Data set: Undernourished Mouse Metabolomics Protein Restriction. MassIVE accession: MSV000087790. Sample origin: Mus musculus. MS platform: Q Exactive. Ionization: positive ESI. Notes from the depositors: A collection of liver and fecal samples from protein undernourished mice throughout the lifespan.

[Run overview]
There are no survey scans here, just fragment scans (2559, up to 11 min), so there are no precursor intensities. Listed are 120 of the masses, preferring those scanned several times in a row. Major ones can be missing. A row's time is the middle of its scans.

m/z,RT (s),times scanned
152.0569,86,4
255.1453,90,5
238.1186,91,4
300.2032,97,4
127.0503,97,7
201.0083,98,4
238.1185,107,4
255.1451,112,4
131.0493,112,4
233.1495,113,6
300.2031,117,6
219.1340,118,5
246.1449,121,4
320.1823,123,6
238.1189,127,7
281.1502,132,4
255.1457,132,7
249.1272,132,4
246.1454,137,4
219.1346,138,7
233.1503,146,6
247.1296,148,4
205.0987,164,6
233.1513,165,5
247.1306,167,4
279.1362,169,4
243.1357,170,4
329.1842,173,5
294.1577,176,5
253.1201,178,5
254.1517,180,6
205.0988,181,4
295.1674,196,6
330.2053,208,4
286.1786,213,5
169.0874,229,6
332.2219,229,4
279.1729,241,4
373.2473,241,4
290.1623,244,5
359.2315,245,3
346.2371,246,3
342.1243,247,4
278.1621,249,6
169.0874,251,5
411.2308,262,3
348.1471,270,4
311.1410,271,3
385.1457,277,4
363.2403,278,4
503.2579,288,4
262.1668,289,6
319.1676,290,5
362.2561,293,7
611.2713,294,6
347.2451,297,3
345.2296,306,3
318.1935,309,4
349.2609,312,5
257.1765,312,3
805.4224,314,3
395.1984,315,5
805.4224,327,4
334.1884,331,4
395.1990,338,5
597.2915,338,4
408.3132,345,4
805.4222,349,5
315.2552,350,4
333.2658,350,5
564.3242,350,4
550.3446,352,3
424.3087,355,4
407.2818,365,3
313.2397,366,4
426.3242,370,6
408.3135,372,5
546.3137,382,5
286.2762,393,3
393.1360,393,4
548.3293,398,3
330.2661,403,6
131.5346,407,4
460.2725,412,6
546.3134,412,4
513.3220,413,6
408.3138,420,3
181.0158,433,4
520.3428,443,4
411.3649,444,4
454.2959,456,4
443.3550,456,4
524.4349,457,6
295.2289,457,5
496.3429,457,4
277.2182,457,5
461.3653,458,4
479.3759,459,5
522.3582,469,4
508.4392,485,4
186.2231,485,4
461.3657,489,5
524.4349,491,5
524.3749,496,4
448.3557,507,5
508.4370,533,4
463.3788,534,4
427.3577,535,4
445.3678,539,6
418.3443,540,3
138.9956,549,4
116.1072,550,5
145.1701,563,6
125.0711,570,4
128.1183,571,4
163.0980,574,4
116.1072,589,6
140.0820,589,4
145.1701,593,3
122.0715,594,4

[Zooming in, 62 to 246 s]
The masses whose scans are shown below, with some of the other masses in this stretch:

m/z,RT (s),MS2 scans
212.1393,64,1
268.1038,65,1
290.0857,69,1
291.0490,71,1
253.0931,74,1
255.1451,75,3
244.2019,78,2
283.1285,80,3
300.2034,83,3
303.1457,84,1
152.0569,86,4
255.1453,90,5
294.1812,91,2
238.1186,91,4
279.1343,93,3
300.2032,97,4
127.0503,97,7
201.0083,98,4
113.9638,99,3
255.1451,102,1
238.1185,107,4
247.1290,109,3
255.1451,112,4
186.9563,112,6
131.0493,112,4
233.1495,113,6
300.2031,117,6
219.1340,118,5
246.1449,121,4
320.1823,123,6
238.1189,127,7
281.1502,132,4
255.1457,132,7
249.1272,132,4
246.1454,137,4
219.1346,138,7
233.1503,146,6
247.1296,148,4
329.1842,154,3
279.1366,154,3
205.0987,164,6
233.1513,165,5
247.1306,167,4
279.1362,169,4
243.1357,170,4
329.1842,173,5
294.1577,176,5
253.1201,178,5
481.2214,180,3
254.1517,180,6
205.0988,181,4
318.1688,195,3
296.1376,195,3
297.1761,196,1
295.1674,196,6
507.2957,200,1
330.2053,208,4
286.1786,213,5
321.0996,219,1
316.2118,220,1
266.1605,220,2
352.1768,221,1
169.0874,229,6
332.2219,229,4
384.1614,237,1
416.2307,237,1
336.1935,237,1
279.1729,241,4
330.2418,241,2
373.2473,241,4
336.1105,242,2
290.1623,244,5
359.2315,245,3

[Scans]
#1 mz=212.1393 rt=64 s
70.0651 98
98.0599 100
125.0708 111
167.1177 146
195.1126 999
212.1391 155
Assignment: Composition C10H18N3O2+; not identified further. A better scan would help confirm this.

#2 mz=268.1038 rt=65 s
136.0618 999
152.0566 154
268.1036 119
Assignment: [M+H]+ of C10H13N5O4, probably Adenosine, Nc1ncnc2c1ncn2C1OC(CO)C(O)C1O. Confidence 0.85.
Peaks: 152.0566 C5H6N5O+ loss of C5H8O3 | 268.1036 C10H14N5O4+ (precursor)
Candidates for C10H13N5O4 [M+H]+, with the chance of each: Adenosine, Nc1ncnc2c1ncn2C1OC(CO)C(O)C1O: 0.85 | none of these: 0.15

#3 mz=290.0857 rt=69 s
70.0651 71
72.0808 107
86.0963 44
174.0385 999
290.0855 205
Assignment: Elutes with scan 2, and the two masses fit one molecule, C10H13N5O4, as [M+H]+ there and [M+Na]+ here. From this scan alone: [M+Na]+ of C10H13N5O4; a weak lead is 2'-Deoxyguanosine, N=c1nc(O)c2ncn(C3CC(O)C(CO)O3)c2[nH]1 or something close to it. Confidence 0.61.
Peaks: 70.0651 C4H8N+ | 72.0808 C4H10N+ | 174.0385 C4H6N4O4+• | 290.0855 C10H13N5NaO4+ (precursor)
Candidates for C10H13N5O4 [M+Na]+, with the chance of each: 2'-Deoxyguanosine, N=c1nc(O)c2ncn(C3CC(O)C(CO)O3)c2[nH]1: 0.38 | Nc1nc(=O)c2ncn(C3OC(CO)CC3O)c2[nH]1: 0.04 | none of these: 0.58

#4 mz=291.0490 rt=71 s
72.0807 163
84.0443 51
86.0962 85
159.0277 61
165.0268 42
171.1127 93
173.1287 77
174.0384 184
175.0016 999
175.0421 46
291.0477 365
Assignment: Small ions: 86.0962 C5H12N+, 84.0443 C4H6NO+, 72.0807 C4H10N+.

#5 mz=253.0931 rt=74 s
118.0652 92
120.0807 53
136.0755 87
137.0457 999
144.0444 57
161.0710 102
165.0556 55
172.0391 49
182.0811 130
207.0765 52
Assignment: Best ion formula, uncertain: C10H13N4O4+. A better scan would help confirm this. Confidence 0.66.
Peaks: 118.0652 C8H8N+ loss of C2H5N3O4 | 120.0807 C8H10N+ loss of C2H3N3O4 | 137.0457 C5H5N4O+ loss of C5H8O3 | 144.0444 C9H6NO+ loss of CH7N3O3 | 161.0710 C9H9N2O+ loss of CH4N2O3 | 182.0811 C7H10N4O2+•
Candidates for C10H12N4O4 [M+H]+, with the chance of each: Deoxyinosine, O=c1[nH]cnc2c1ncn2C1CC(O)C(CO)O1: 0.16 | none of these: 0.84

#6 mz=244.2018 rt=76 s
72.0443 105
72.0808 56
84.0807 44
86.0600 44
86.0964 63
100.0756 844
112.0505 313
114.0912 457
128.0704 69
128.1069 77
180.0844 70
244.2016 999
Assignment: Small ions: 86.0964 C5H12N+, 86.0600 C4H8NO+, 84.0807 C5H10N+, 72.0808 C4H10N+, 72.0443 C3H6NO+.

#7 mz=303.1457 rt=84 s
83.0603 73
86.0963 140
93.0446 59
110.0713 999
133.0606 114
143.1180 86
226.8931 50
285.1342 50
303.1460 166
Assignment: [M+H]+ of C15H18N4O3; a weak lead is Histidinyl-Phenylalanine, NC(Cc1cnc[nH]1)C(=O)NC(Cc1ccccc1)C(=O)O or something close to it. Confidence 0.52. Class: Carboxylic acids and derivatives.
Peaks: 83.0603 C4H7N2+ | 86.0963 C5H12N+ | 93.0446 C5H5N2+ | 110.0713 C5H8N3+ loss of C10H11NO3 | 133.0606 C4H9N2O3+ loss of C11H10N2 | 143.1180 C7H15N2O+ loss of C8H4N2O2 | 303.1460 C15H19N4O3+ (precursor)
Candidates for C15H18N4O3 [M+H]+, with the chance of each: Histidinyl-Phenylalanine, NC(Cc1cnc[nH]1)C(=O)NC(Cc1ccccc1)C(=O)O: 0.34 | Phe-his, NC(Cc1ccccc1)C(=O)NC(Cc1cnc[nH]1)C(=O)O: 0.05 | none of these: 0.61

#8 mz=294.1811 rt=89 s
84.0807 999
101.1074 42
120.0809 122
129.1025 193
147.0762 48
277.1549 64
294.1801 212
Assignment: [M+H]+ of C15H23N3O3; a weak lead is Lysylphenylalanine, NCCCCC(N)C(=O)NC(Cc1ccccc1)C(=O)O or something close to it. Confidence 0.58. Class: Carboxylic acids and derivatives.
Peaks: 84.0807 C5H10N+ | 101.1074 C5H13N2+ loss of C10H11NO3 | 120.0809 C8H10N+ loss of C7H14N2O3 | 129.1025 C6H13N2O+ loss of C9H11NO2 | 277.1549 C15H21N2O3+ loss of NH3 | 294.1801 C15H24N3O3+ (precursor)

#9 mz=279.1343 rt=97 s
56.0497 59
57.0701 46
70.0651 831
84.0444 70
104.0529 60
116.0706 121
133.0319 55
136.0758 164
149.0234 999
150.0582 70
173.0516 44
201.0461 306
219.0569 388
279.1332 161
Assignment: C14H19N2O4+; most likely C14H18N2O4 as [M+H]+. No structure assigned. Confidence 0.81.
Peaks: 56.0497 C3H6N+ | 57.0701 C4H9+ | 70.0651 C4H8N+ | 84.0444 C4H6NO+ loss of C10H13NO3 | 116.0706 C5H10NO2+ loss of C9H9NO2 | 136.0758 C8H10NO+ loss of C6H9NO3 | 149.0234 C8H5O3+ loss of C6H14N2O | 279.1332 C14H19N2O4+ (precursor)
Candidates for C14H18N2O4 [M+H]+, with the chance of each: tyrosyl-proline, NC(Cc1ccc(O)cc1)C(=O)N1CCCC1C(=O)O: 0.26 | none of these: 0.74

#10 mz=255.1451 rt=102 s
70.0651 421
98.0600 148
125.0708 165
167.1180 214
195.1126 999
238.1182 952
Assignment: C11H19N4O3+; most likely C11H18N4O3 as [M+H]+. No structure assigned.

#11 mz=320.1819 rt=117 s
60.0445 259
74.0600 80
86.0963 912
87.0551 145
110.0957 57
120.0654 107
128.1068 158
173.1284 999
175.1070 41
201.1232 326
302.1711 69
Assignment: Small ions: 120.0654 C4H10NO3+, 87.0551 C3H7N2O+, 86.0963 C5H12N+, 74.0600 C3H8NO+, 60.0445 C2H6NO+. Possible markers: 86.0963 (leucine or isoleucine immonium).

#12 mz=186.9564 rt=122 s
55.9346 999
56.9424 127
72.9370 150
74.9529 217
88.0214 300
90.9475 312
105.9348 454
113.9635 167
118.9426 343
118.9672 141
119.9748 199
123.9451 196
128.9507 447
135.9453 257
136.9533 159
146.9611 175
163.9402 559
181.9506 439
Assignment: Likely inorganic or metal-containing ion. Confidence 0.80.

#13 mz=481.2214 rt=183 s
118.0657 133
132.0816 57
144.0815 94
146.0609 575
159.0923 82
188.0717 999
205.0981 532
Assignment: Small ions: 159.0923 C10H11N2+, 144.0815 C10H10N+, 132.0816 C9H10N+, 118.0657 C8H8N+. Tentative formulas, best first: C23H33N2O9+ 0.30.

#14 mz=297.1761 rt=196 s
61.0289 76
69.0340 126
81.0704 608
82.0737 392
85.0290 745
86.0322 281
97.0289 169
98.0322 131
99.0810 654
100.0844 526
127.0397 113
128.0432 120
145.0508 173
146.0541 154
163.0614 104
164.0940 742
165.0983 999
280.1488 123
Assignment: Composition C12H26NO7+; not identified further. What was isolated is the M+1 isotope of that ion.

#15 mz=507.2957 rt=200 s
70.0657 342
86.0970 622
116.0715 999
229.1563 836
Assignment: Small ions: 116.0715 C5H10NO2+, 86.0970 C5H12N+, 70.0657 C4H8N+. Possible markers: 86.0970 (leucine or isoleucine immonium), 70.0657 (proline immonium). Tentative formulas, best first: C23H43N2O10+ 0.21.

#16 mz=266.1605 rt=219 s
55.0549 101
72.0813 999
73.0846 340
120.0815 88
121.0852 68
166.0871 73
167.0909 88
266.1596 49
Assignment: [M+H]+ of C14H20N2O3; a weak lead is Phenylalanylvaline, CC(C)C(NC(=O)C(N)Cc1ccccc1)C(=O)O or something close to it. What was isolated is the M+1 isotope of that ion. Confidence 0.60.

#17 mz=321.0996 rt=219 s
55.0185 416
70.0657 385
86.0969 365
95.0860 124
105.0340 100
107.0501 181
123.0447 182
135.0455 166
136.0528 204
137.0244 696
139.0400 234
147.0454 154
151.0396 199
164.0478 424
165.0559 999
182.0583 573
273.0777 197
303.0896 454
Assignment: Mass differences fit H2O to 303.0896. Small ions: 139.0400 C7H7O3+, 107.0501 C7H7O+, 95.0860 C7H11+, 86.0969 C5H12N+, 70.0657 C4H8N+, 55.0185 C3H3O+. Possible markers: 86.0969 (leucine or isoleucine immonium), 70.0657 (proline immonium). Tentative formulas, best first: C13H19N2NaO4P+ 0.24.

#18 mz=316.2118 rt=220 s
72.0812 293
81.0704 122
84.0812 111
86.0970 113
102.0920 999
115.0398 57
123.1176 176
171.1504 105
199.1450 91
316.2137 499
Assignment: Best ion formula, uncertain: C16H30NO5+. A better scan would help confirm this. Confidence 0.81.
Peaks: 72.0812 C4H10N+ | 81.0704 C6H9+ | 84.0812 C5H10N+ | 86.0970 C5H12N+ | 102.0920 C5H12NO+ | 115.0398 C5H7O3+ | 123.1176 C9H15+ loss of C7H15NO5 | 316.2137 C16H30NO5+ (precursor)

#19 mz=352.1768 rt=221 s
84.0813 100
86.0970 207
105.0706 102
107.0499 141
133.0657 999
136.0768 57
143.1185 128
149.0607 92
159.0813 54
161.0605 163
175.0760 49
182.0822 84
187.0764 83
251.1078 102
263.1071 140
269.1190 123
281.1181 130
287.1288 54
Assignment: Best ion formula, uncertain: C18H26NO6+. Confidence 0.89.
Peaks: 105.0706 C8H9+ | 107.0499 C7H7O+ | 133.0657 C9H9O+ | 149.0607 C9H9O2+ | 159.0813 C11H11O+ loss of C7H15NO5 | 161.0605 C10H9O2+ loss of C8H17NO4 | 175.0760 C11H11O2+ loss of C7H15NO4 | 182.0822 C9H12NO3+ loss of C9H14O3 | 187.0764 C12H11O2+ loss of C6H15NO4 | 251.1078 C17H15O2+ | 263.1071 C18H15O2+ | 269.1190 C17H17O3+ | 281.1181 C18H17O3+ | 287.1288 C17H19O4+

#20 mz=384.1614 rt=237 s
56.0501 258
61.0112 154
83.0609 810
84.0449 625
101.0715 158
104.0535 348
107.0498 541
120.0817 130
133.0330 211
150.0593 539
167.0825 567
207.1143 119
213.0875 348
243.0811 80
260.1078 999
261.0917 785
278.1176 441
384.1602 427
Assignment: Best ion formula, uncertain: C17H26N3O5S+. Confidence 0.69. Class: Carboxylic acids and derivatives.
Peaks: 56.0501 C3H6N+ | 61.0112 C2H5S+ | 83.0609 C4H7N2+ | 84.0449 C4H6NO+ | 101.0715 C4H9N2O+ | 104.0535 C4H10NS+ | 107.0498 C7H7O+ | 120.0817 C8H10N+ | 133.0330 C5H9O2S+ | 150.0593 C5H12NO2S+ | 167.0825 C8H11N2O2+ | 207.1143 C11H15N2O2+ loss of C6H11NO3S | 213.0875 C9H13N2O4+ loss of C8H13NOS | 243.0811 C10H15N2O3S+ loss of C7H11NO2 | 260.1078 C10H18N3O3S+ loss of C7H8O2 | 261.0917 C10H17N2O4S+ loss of C7H9NO | 278.1176 C10H20N3O4S+ loss of C7H6O | 384.1602 C17H26N3O5S+ (precursor)

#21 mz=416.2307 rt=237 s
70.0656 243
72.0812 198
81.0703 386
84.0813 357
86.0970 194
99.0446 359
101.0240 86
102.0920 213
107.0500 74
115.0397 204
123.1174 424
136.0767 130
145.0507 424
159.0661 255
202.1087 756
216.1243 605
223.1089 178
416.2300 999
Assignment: C20H34NO8+; most likely C20H33NO8 as [M+H]+. No structure assigned. Confidence 0.88.
Peaks: 70.0656 C4H8N+ | 72.0812 C4H10N+ | 81.0703 C6H9+ | 84.0813 C5H10N+ | 86.0970 C5H12N+ | 99.0446 C5H7O2+ | 101.0240 C4H5O3+ | 102.0920 C5H12NO+ | 107.0500 C7H7O+ | 115.0397 C5H7O3+ | 123.1174 C9H15+ | 136.0767 C8H10NO+ | 145.0507 C6H9O4+ | 159.0661 C7H11O4+ | 202.1087 C9H16NO4+ | 216.1243 C10H18NO4+ | 416.2300 C20H34NO8+ (precursor)

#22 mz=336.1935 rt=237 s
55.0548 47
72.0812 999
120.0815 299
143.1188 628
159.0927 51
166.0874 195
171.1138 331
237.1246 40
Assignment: [M+H]+ of C17H25N3O4; a weak lead is Ala-Val-Phe, CC(N)C(=O)NC(C(=O)NC(Cc1ccccc1)C(=O)O)C(C)C or something close to it. Confidence 0.52. Class: Polypeptides.
Peaks: 55.0548 C4H7+ | 72.0812 C4H10N+ | 120.0815 C8H10N+ | 143.1188 C7H15N2O+ loss of C10H11NO3 | 159.0927 C10H11N2+ loss of C7H15NO4 | 166.0874 C9H12NO2+ loss of C8H14N2O2 | 171.1138 C8H15N2O2+ loss of C9H11NO2 | 237.1246 C12H17N2O3+ loss of C5H9NO
Candidates for C17H25N3O4 [M+H]+, with the chance of each: Ala-Val-Phe, CC(N)C(=O)NC(C(=O)NC(Cc1ccccc1)C(=O)O)C(C)C: 0.25 | Val-Ala-Phe, CC(NC(=O)C(N)C(C)C)C(=O)NC(Cc1ccccc1)C(=O)O: 0.07 | none of these: 0.68

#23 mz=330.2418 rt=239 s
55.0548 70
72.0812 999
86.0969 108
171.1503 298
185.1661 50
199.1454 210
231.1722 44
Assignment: C16H32N3O4+; most likely C16H31N3O4 as [M+H]+. No structure assigned. Confidence 0.99.
Peaks: 55.0548 C4H7+ | 72.0812 C4H10N+ | 86.0969 C5H12N+ | 171.1503 C9H19N2O+ loss of C7H13NO3 | 185.1661 C10H21N2O+ loss of C6H11NO3 | 199.1454 C10H19N2O2+ loss of C6H13NO2 | 231.1722 C11H23N2O3+ loss of C5H9NO
Candidates for C16H31N3O4 [M+H]+, with the chance of each: Val-Val-Leu, CC(C)CC(NC(=O)C(NC(=O)C(N)C(C)C)C(C)C)C(=O)O: 0.29 | Val-Val-Ile, CCC(C)C(NC(=O)C(NC(=O)C(N)C(C)C)C(C)C)C(=O)O: 0.18 | none of these: 0.53

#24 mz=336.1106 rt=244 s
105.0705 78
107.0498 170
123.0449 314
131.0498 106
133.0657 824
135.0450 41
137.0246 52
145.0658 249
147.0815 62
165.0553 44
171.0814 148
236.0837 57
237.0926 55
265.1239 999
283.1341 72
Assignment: Best ion formula, uncertain: C16H18NO7+. Confidence 0.55.
Peaks: 105.0705 C8H9+ | 107.0498 C7H7O+ | 123.0449 C7H7O2+ | 131.0498 C9H7O+ | 133.0657 C9H9O+ | 135.0450 C8H7O2+ | 137.0246 C7H5O3+ loss of C9H13NO4 | 145.0658 C10H9O+ loss of C6H9NO6 | 147.0815 C10H11O+ loss of C6H7NO6 | 165.0553 C9H9O3+ loss of C7H9NO4 | 171.0814 C12H11O+ loss of C4H7NO6

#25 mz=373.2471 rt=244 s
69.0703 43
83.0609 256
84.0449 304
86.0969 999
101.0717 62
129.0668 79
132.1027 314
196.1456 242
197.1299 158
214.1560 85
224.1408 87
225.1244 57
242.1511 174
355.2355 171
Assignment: C17H33N4O5+; most likely C17H32N4O5 as [M+H]+. No structure assigned. Confidence 0.99.
Peaks: 69.0703 C5H9+ | 83.0609 C4H7N2+ | 84.0449 C4H6NO+ | 86.0969 C5H12N+ | 101.0717 C4H9N2O+ | 129.0668 C5H9N2O2+ | 132.1027 C6H14NO2+ | 196.1456 C10H18N3O+ loss of C7H15NO4 | 197.1299 C10H17N2O2+ loss of C7H16N2O3 | 214.1560 C10H20N3O2+ loss of C7H13NO3 | 224.1408 C11H18N3O2+ loss of C6H15NO3 | 225.1244 C11H17N2O3+ loss of C6H16N2O2 | 242.1511 C11H20N3O3+ loss of C6H13NO2 | 355.2355 C17H31N4O4+ loss of H2O
Candidates for C17H32N4O5 [M+H]+, with the chance of each: Gln-Ile-Leu, CCC(C)C(NC(=O)C(N)CCC(N)=O)C(=O)NC(CC(C)C)C(=O)O: 0.08 | Gln-Leu-Ile, CCC(C)C(NC(=O)C(CC(C)C)NC(=O)C(N)CCC(N)=O)C(=O)O: 0.05 | Gln-Leu-Leu, CC(C)CC(NC(=O)C(CC(C)C)NC(=O)C(N)CCC(N)=O)C(=O)O: 0.05 | none of these: 0.82

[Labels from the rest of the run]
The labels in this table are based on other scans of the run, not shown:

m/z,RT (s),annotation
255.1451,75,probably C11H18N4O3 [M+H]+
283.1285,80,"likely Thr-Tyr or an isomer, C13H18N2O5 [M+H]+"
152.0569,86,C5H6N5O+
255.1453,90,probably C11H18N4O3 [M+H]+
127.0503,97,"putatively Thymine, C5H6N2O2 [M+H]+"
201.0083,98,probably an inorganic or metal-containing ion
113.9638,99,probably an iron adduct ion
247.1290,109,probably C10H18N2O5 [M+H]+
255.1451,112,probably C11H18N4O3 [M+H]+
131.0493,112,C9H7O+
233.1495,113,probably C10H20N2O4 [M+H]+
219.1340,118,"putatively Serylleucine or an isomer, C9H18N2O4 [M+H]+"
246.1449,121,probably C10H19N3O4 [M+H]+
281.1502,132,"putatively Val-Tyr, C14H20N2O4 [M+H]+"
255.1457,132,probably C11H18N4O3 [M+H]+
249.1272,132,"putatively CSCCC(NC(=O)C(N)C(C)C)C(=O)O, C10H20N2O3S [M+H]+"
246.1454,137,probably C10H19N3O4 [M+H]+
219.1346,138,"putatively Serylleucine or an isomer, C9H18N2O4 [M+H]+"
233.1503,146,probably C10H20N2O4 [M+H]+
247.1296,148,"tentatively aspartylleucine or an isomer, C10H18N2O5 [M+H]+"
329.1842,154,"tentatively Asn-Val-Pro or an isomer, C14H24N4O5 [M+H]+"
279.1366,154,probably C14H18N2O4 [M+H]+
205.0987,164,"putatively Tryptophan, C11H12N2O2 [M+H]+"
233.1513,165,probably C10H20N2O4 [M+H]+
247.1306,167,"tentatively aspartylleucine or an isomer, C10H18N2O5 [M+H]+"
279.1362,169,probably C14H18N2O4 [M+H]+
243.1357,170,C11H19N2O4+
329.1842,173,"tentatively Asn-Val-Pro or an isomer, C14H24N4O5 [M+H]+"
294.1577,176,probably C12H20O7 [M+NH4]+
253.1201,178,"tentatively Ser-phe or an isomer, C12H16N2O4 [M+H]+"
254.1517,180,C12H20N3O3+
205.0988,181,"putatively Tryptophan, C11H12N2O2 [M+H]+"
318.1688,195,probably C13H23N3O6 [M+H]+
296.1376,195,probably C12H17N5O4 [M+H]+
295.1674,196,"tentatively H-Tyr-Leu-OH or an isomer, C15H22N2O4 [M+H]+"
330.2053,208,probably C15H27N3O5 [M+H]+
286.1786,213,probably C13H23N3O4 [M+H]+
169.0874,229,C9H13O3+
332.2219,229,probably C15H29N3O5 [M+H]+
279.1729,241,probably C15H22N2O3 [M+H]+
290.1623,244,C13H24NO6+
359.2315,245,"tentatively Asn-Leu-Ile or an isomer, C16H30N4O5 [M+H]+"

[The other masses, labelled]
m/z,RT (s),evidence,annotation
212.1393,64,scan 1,probably C10H18N3O2+
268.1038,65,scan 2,"likely Adenosine, C10H13N5O4 [M+H]+"
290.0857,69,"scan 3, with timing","tentatively 2'-Deoxyguanosine or an isomer, C10H13N5O4 [M+Na]+, though it may just be [M+Na]+ of the molecule that gives 268.1038 (likely Adenosine)"
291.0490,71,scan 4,no label
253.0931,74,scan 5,tentatively C10H13N4O4+
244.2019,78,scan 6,no label
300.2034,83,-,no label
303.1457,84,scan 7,"tentatively Histidinyl-Phenylalanine or an isomer, C15H18N4O3 [M+H]+"
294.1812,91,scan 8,"tentatively Lysylphenylalanine or an isomer, C15H23N3O3 [M+H]+"
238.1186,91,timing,probably [M+H-NH3]+ of the molecule that gives 255.1453 (C11H18N4O3)
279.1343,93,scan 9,probably C14H18N2O4 [M+H]+
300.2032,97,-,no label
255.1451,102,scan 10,probably C11H18N4O3 [M+H]+
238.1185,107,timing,probably [M+H-NH3]+ of the molecule that gives 255.1451 (C11H18N4O3)
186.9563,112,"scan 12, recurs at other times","probably an inorganic or metal-containing ion (perhaps background, or a peak's tail)"
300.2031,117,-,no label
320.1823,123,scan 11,no label
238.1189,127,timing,probably [M+H-NH3]+ of the molecule that gives 255.1457 (C11H18N4O3)
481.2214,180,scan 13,no label
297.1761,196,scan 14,perhaps an isotope peak of C12H26NO7+
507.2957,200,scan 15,no label
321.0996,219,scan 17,no label
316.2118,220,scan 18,tentatively C16H30NO5+
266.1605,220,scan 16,perhaps an isotope peak of C14H21N2O3+
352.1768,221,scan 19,tentatively C18H26NO6+
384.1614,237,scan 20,tentatively C17H26N3O5S+
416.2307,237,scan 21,probably C20H33NO8 [M+H]+
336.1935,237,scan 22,"tentatively Ala-Val-Phe or an isomer, C17H25N3O4 [M+H]+"
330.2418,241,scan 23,probably C16H31N3O4 [M+H]+
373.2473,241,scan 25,probably C17H32N4O5 [M+H]+
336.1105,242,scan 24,tentatively C16H18NO7+

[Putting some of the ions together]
- At 90 s, 2 masses probably come from one molecule, C11H18N4O3: 255.1453 [M+H]+ and 238.1186 [M+H-NH3]+.
- At 102 s, 2 masses probably come from one molecule, C11H18N4O3: 255.1451 [M+H]+ and 238.1185 [M+H-NH3]+.
- At 132 s, 2 masses probably come from one molecule, C11H18N4O3: 255.1457 [M+H]+ and 238.1189 [M+H-NH3]+.